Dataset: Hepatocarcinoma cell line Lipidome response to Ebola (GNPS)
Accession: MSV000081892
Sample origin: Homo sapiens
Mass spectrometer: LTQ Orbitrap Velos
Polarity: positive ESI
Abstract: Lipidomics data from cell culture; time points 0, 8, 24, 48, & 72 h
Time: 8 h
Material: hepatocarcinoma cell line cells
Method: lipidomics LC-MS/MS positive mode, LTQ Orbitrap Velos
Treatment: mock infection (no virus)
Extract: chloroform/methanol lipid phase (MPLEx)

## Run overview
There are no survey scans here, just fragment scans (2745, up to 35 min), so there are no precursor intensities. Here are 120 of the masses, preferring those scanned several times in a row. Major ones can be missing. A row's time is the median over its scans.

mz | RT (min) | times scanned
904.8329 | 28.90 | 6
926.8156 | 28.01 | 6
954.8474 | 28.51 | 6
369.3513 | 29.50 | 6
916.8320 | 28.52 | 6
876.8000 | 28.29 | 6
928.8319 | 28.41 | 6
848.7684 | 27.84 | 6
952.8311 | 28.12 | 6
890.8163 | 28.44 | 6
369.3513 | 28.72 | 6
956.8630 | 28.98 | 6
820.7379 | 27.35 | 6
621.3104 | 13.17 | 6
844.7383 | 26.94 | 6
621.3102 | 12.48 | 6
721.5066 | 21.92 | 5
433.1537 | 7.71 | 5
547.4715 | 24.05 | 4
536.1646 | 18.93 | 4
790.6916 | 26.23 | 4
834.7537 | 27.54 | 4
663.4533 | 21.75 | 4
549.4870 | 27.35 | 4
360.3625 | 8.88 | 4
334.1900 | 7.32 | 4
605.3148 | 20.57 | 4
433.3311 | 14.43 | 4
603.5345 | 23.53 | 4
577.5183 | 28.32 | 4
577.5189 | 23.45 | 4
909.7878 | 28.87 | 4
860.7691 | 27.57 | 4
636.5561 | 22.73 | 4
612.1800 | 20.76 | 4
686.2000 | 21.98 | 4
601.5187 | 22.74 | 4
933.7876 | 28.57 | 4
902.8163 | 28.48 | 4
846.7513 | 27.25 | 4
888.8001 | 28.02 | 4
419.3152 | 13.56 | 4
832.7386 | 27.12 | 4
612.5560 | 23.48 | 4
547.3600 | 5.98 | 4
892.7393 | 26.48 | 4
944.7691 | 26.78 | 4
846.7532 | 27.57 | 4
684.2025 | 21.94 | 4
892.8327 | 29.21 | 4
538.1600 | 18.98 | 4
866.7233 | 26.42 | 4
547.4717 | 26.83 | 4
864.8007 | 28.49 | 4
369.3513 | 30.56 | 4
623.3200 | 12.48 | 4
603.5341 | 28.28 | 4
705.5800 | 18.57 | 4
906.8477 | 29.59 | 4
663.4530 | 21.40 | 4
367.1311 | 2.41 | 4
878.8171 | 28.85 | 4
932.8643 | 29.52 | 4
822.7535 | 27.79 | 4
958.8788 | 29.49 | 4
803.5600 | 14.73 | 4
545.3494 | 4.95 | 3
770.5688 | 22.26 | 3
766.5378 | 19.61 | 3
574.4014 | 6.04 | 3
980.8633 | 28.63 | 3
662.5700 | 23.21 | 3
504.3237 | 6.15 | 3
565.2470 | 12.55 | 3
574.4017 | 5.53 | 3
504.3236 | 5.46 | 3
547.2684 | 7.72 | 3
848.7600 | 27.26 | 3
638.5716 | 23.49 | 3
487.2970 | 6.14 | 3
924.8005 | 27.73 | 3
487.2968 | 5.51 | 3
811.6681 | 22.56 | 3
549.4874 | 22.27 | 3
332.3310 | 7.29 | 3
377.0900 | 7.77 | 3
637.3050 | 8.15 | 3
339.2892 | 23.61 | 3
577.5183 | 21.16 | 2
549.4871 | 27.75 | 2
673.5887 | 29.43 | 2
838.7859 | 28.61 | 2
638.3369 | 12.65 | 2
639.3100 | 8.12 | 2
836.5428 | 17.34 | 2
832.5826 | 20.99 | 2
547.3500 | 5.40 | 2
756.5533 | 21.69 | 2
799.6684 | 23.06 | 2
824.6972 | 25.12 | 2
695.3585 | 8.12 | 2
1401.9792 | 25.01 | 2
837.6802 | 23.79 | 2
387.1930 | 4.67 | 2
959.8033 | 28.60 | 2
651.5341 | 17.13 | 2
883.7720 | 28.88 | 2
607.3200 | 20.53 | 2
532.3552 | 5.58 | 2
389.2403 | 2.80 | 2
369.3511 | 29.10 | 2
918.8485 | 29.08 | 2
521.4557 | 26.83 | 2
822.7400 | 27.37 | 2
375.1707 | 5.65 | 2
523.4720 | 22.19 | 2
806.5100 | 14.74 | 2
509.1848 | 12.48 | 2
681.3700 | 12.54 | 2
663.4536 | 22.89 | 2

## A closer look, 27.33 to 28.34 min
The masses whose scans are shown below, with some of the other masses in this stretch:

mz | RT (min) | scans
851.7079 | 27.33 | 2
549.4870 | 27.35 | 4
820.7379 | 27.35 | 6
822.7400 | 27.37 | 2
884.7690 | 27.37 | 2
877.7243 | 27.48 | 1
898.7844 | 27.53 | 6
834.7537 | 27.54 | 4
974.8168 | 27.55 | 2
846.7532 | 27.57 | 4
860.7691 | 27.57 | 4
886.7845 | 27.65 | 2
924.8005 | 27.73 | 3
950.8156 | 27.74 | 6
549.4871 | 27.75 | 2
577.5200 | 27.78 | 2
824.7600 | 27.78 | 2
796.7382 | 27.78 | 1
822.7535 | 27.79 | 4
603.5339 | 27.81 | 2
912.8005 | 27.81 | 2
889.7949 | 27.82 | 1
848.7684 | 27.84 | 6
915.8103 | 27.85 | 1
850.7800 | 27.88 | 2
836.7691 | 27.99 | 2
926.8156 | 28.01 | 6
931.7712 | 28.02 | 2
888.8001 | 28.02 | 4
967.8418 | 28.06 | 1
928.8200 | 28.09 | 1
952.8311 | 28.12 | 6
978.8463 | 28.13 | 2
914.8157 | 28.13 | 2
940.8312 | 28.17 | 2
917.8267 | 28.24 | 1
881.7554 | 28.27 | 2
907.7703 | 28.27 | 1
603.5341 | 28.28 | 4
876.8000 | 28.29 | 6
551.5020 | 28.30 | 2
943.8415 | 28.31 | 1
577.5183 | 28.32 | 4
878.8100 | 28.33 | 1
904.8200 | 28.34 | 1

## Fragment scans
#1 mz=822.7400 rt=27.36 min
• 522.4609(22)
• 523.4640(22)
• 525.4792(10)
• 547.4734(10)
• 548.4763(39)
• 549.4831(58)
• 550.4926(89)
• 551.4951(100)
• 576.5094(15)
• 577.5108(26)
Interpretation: Formula: undetermined. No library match.

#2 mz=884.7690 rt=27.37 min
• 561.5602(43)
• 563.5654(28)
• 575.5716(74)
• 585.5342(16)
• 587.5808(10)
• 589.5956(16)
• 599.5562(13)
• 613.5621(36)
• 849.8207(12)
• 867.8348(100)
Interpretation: Tentative composition C56H102NO6+.

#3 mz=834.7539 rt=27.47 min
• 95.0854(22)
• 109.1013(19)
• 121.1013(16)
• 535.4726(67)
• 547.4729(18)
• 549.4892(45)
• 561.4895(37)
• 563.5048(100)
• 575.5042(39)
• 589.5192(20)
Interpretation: triacylglycerol; TG 49:2; C52H96O6; [M+NH4]+. Sum composition; the individual chains are not resolved.
Annotated peaks:
- 589.5192 = C38H69O4+
- 575.5042 = C37H67O4+
- 563.5048 = C36H67O4+
- 561.4895 = C36H65O4+
- 549.4892 = C35H65O4+
- 547.4729 = C35H63O4+
- 535.4726 = C34H63O4+
- 121.1013 = C9H13+
- 109.1013 = C8H13+
- 95.0854 = C7H11+

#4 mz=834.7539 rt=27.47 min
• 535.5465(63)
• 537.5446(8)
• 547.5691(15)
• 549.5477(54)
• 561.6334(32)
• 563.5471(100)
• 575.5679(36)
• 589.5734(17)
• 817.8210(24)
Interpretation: The ion is C52H100NO6+. This scan alone may not settle the call.

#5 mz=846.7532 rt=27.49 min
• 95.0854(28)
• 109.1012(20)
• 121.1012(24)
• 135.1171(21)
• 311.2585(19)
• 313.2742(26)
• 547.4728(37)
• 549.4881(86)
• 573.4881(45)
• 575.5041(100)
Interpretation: triacylglycerol; TG 50:3; C53H96O6; [M+NH4]+.
Annotated peaks:
- 575.5041 = C37H67O4+
- 573.4881 = C37H65O4+
- 549.4881 = C35H65O4+
- 547.4728 = C35H63O4+
- 313.2742 = C19H37O3+
- 311.2585 = C19H35O3+
- 135.1171 = C10H15+
- 121.1012 = C9H13+
- 109.1012 = C8H13+
- 95.0854 = C7H11+

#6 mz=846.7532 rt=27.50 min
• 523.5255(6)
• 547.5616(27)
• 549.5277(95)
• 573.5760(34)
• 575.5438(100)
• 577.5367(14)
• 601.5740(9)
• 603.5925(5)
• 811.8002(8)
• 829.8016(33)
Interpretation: Tentative composition C53H100NO6+. This scan alone may not settle the call.

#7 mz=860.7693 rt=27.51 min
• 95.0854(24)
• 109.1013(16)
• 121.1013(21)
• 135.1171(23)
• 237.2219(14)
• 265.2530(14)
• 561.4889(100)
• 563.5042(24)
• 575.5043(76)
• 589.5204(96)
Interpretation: Level 3: TG 51:3 | C54H98O6 | [M+NH4]+.
Annotated peaks:
- 589.5204 = C38H69O4+
- 575.5043 = C37H67O4+
- 563.5042 = C36H67O4+
- 561.4889 = C36H65O4+
- 265.2530 = C18H33O+
- 237.2219 = C16H29O+
- 135.1171 = C10H15+
- 121.1013 = C9H13+
- 109.1013 = C8H13+
- 95.0854 = C7H11+

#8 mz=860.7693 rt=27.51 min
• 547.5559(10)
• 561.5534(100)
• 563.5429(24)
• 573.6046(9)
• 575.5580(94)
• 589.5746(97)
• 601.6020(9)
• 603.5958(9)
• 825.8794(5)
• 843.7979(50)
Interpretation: Tentative composition C54H102NO6+. This scan alone may not settle the call.

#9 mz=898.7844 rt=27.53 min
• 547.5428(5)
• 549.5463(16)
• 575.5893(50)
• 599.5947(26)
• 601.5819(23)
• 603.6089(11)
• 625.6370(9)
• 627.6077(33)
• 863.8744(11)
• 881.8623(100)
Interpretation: Tentative composition C57H104NO6+. This scan alone may not settle the call.

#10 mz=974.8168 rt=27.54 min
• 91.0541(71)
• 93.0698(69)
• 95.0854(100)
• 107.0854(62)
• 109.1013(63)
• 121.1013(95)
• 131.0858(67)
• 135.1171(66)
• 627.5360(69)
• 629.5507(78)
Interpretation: [M+NH4]+ of TG 60:9, C63H104O6 (rule-based lipid annotation).
Annotated peaks:
- 629.5507 = C41H73O4+
- 627.5360 = C41H71O4+
- 135.1171 = C10H15+
- 131.0858 = C10H11+
- 121.1013 = C9H13+
- 109.1013 = C8H13+
- 107.0854 = C8H11+
- 95.0854 = C7H11+
- 93.0698 = C7H9+
- 91.0541 = C7H7+

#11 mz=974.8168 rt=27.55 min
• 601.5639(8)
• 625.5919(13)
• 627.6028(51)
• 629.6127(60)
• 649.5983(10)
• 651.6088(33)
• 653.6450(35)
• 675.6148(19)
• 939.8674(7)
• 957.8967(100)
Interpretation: Tentative composition C63H108NO6+.

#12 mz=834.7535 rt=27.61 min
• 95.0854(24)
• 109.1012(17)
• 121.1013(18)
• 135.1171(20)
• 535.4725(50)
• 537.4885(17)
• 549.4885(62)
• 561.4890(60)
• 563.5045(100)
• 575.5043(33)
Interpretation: Level 3: TG 49:2 | C52H96O6 | [M+NH4]+. Sum composition; the individual chains are not resolved.
Annotated peaks:
- 575.5043 = C37H67O4+
- 563.5045 = C36H67O4+
- 561.4890 = C36H65O4+
- 549.4885 = C35H65O4+
- 537.4885 = C34H65O4+
- 535.4725 = C34H63O4+
- 135.1171 = C10H15+
- 121.1013 = C9H13+
- 109.1012 = C8H13+
- 95.0854 = C7H11+

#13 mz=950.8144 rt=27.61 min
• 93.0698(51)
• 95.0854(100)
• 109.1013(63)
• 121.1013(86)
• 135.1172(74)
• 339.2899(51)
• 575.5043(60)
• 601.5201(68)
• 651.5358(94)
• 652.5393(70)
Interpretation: Lipid: TG 58:7 (C61H104O6, [M+NH4]+).
Annotated peaks:
- 651.5358 = C43H71O4+
- 601.5201 = C39H69O4+
- 575.5043 = C37H67O4+
- 339.2899 = C21H39O3+
- 135.1172 = C10H15+
- 121.1013 = C9H13+
- 109.1013 = C8H13+
- 95.0854 = C7H11+
- 93.0698 = C7H9+

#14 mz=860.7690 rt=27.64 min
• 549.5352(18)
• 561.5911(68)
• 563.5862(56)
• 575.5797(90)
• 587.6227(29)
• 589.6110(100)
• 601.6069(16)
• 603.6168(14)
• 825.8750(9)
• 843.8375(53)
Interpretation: Tentative composition C54H102NO6+.

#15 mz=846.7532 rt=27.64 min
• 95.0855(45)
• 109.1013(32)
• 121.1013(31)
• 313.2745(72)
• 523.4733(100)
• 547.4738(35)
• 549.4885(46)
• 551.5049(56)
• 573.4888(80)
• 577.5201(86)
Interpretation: Level 3: TG 50:3 | C53H96O6 | [M+NH4]+.
Annotated peaks:
- 577.5201 = C37H69O4+
- 573.4888 = C37H65O4+
- 551.5049 = C35H67O4+
- 549.4885 = C35H65O4+
- 547.4738 = C35H63O4+
- 523.4733 = C33H63O4+
- 313.2745 = C19H37O3+
- 121.1013 = C9H13+
- 109.1013 = C8H13+
- 95.0855 = C7H11+

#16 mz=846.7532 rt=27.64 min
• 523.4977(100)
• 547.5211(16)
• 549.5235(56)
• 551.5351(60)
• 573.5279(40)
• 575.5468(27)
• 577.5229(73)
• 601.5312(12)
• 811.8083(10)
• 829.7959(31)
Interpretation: Tentative composition C53H100NO6+.

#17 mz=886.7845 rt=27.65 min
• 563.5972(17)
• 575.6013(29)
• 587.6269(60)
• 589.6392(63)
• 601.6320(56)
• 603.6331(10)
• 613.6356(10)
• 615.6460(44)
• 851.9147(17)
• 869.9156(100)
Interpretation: Tentative composition C56H104NO6+.

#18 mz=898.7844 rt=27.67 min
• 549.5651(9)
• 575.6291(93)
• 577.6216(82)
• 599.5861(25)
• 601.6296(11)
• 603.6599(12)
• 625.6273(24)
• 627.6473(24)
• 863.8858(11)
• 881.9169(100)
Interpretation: Tentative composition C57H104NO6+.

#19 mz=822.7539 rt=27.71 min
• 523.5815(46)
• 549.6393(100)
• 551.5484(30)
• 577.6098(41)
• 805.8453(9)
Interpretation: Tentative composition C51H100NO6+. This scan alone may not settle the call.

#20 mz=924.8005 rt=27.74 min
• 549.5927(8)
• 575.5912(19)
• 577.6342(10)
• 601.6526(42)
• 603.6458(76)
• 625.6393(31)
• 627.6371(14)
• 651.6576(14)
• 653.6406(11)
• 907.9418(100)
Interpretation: The ion is C59H106NO6+. This scan alone may not settle the call.

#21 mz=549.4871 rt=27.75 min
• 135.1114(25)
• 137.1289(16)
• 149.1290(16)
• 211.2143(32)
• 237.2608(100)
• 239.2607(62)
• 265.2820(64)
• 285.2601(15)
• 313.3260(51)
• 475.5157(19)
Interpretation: Tentative composition C35H65O4+. This scan alone may not settle the call.

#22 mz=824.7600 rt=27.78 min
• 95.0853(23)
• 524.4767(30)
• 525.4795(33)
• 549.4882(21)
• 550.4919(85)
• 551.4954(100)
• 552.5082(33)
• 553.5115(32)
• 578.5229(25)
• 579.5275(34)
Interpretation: Fragments with one fitting formula: 95.0853 C7H11+. Formula: undetermined. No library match.

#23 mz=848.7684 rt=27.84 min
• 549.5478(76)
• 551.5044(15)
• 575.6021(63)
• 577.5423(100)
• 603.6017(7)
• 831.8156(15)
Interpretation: Tentative composition C53H102NO6+.
Annotated peaks:
- 551.5044 = C35H67O4+

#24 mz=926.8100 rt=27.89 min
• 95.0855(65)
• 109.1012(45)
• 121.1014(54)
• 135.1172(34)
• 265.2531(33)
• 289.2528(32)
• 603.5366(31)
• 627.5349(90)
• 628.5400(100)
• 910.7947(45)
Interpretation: Tentative composition C59H106NO6+. What was isolated is the M+2 isotope of that ion.

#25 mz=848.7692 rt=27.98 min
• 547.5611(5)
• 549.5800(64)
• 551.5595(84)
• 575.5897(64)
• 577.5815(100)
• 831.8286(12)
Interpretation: The ion is C53H102NO6+. This scan alone may not settle the call.

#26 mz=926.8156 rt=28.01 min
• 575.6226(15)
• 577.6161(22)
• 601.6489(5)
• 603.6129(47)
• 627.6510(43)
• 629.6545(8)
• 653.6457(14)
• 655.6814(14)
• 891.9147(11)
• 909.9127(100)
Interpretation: Tentative composition C59H108NO6+. This scan alone may not settle the call.

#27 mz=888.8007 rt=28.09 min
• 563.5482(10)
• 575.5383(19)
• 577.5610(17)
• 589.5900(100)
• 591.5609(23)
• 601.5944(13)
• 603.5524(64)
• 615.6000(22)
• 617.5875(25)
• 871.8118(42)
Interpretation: Tentative composition C56H106NO6+.

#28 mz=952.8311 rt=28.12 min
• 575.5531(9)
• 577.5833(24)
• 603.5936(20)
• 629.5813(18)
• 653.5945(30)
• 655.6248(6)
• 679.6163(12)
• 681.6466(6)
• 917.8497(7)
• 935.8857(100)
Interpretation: Tentative composition C61H110NO6+. This scan alone may not settle the call.

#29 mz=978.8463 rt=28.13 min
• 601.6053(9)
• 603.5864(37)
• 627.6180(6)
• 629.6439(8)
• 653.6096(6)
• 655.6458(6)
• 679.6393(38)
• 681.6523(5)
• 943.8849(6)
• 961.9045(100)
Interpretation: The ion is C63H112NO6+. This scan alone may not settle the call. Much of the strong signal is not assigned to this ion.

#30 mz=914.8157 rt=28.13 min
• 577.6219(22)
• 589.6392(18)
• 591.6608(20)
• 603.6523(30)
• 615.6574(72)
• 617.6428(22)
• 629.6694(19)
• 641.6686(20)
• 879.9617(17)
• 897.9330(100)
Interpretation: Tentative composition C58H108NO6+.

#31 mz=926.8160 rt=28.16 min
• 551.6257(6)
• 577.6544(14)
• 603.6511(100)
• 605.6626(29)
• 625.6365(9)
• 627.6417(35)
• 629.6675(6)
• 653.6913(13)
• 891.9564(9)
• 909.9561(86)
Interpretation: Tentative composition C59H108NO6+. This scan alone may not settle the call.

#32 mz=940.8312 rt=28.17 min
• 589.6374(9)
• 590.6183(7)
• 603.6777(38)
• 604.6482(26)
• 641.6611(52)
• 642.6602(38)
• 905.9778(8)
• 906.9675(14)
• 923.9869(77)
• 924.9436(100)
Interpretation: Tentative composition C60H110NO6+. This scan alone may not settle the call. Much of the strong signal is not assigned to this ion.

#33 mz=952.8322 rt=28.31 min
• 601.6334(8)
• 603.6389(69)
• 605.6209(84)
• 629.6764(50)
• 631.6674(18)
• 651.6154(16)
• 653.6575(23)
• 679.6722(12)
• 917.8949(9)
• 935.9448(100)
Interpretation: Tentative composition C61H110NO6+.

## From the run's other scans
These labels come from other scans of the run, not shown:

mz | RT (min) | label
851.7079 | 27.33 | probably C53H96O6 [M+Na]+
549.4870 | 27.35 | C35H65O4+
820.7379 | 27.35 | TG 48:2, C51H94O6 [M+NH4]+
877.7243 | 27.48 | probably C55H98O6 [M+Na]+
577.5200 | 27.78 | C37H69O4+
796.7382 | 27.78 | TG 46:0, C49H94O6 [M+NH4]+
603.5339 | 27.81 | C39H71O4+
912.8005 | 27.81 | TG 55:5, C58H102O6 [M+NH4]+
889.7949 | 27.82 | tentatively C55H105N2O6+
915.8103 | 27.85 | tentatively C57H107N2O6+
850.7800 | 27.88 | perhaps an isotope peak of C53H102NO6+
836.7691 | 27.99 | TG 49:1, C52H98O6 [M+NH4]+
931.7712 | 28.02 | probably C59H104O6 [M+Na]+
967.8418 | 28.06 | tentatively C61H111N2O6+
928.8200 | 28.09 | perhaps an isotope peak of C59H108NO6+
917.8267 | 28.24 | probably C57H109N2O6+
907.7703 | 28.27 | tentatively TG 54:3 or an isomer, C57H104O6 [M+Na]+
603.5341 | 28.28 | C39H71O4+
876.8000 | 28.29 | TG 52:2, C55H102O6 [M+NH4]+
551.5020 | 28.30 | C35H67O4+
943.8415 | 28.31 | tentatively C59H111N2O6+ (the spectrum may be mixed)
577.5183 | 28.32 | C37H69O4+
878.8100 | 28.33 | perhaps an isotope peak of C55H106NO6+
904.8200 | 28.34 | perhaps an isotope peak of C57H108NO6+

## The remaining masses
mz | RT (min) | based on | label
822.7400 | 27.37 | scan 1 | no label
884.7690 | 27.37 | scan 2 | tentatively C56H102NO6+
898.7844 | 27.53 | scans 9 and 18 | tentatively C57H104NO6+
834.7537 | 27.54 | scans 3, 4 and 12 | TG 49:2, C52H96O6 [M+NH4]+
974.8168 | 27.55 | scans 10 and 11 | TG 60:9, C63H104O6 [M+NH4]+
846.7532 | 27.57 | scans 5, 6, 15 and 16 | TG 50:3, C53H96O6 [M+NH4]+
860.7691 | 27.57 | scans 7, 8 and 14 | TG 51:3, C54H98O6 [M+NH4]+
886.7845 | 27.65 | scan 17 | tentatively C56H104NO6+
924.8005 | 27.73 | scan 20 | probably C59H106NO6+
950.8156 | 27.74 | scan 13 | TG 58:7, C61H104O6 [M+NH4]+
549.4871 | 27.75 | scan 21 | tentatively C35H65O4+
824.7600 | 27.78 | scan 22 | no label
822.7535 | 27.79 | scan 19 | tentatively C51H100NO6+
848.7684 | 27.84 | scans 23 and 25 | tentatively C53H102NO6+
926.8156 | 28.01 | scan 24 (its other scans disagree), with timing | probably [M+NH4]+ of the molecule that gives 931.7712 (C59H104O6)
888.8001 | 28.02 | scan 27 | tentatively C56H106NO6+
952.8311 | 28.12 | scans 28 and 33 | tentatively C61H110NO6+
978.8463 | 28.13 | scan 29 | probably C63H112NO6+ (the spectrum may be mixed)
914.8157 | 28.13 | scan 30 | tentatively C58H108NO6+
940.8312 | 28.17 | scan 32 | tentatively C60H110NO6+ (the spectrum may be mixed)
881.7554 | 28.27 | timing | probably [M+Na]+ of the molecule that gives 876.8000 (TG 52:2)

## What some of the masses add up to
- At 28.02 min, 2 masses probably come from one molecule, C59H104O6: 931.7712 [M+Na]+ and 926.8156 [M+NH4]+.
- At 28.29 min, 2 masses probably come from one molecule, TG 52:2 (C55H102O6): 876.8000 [M+NH4]+ and 881.7554 [M+Na]+.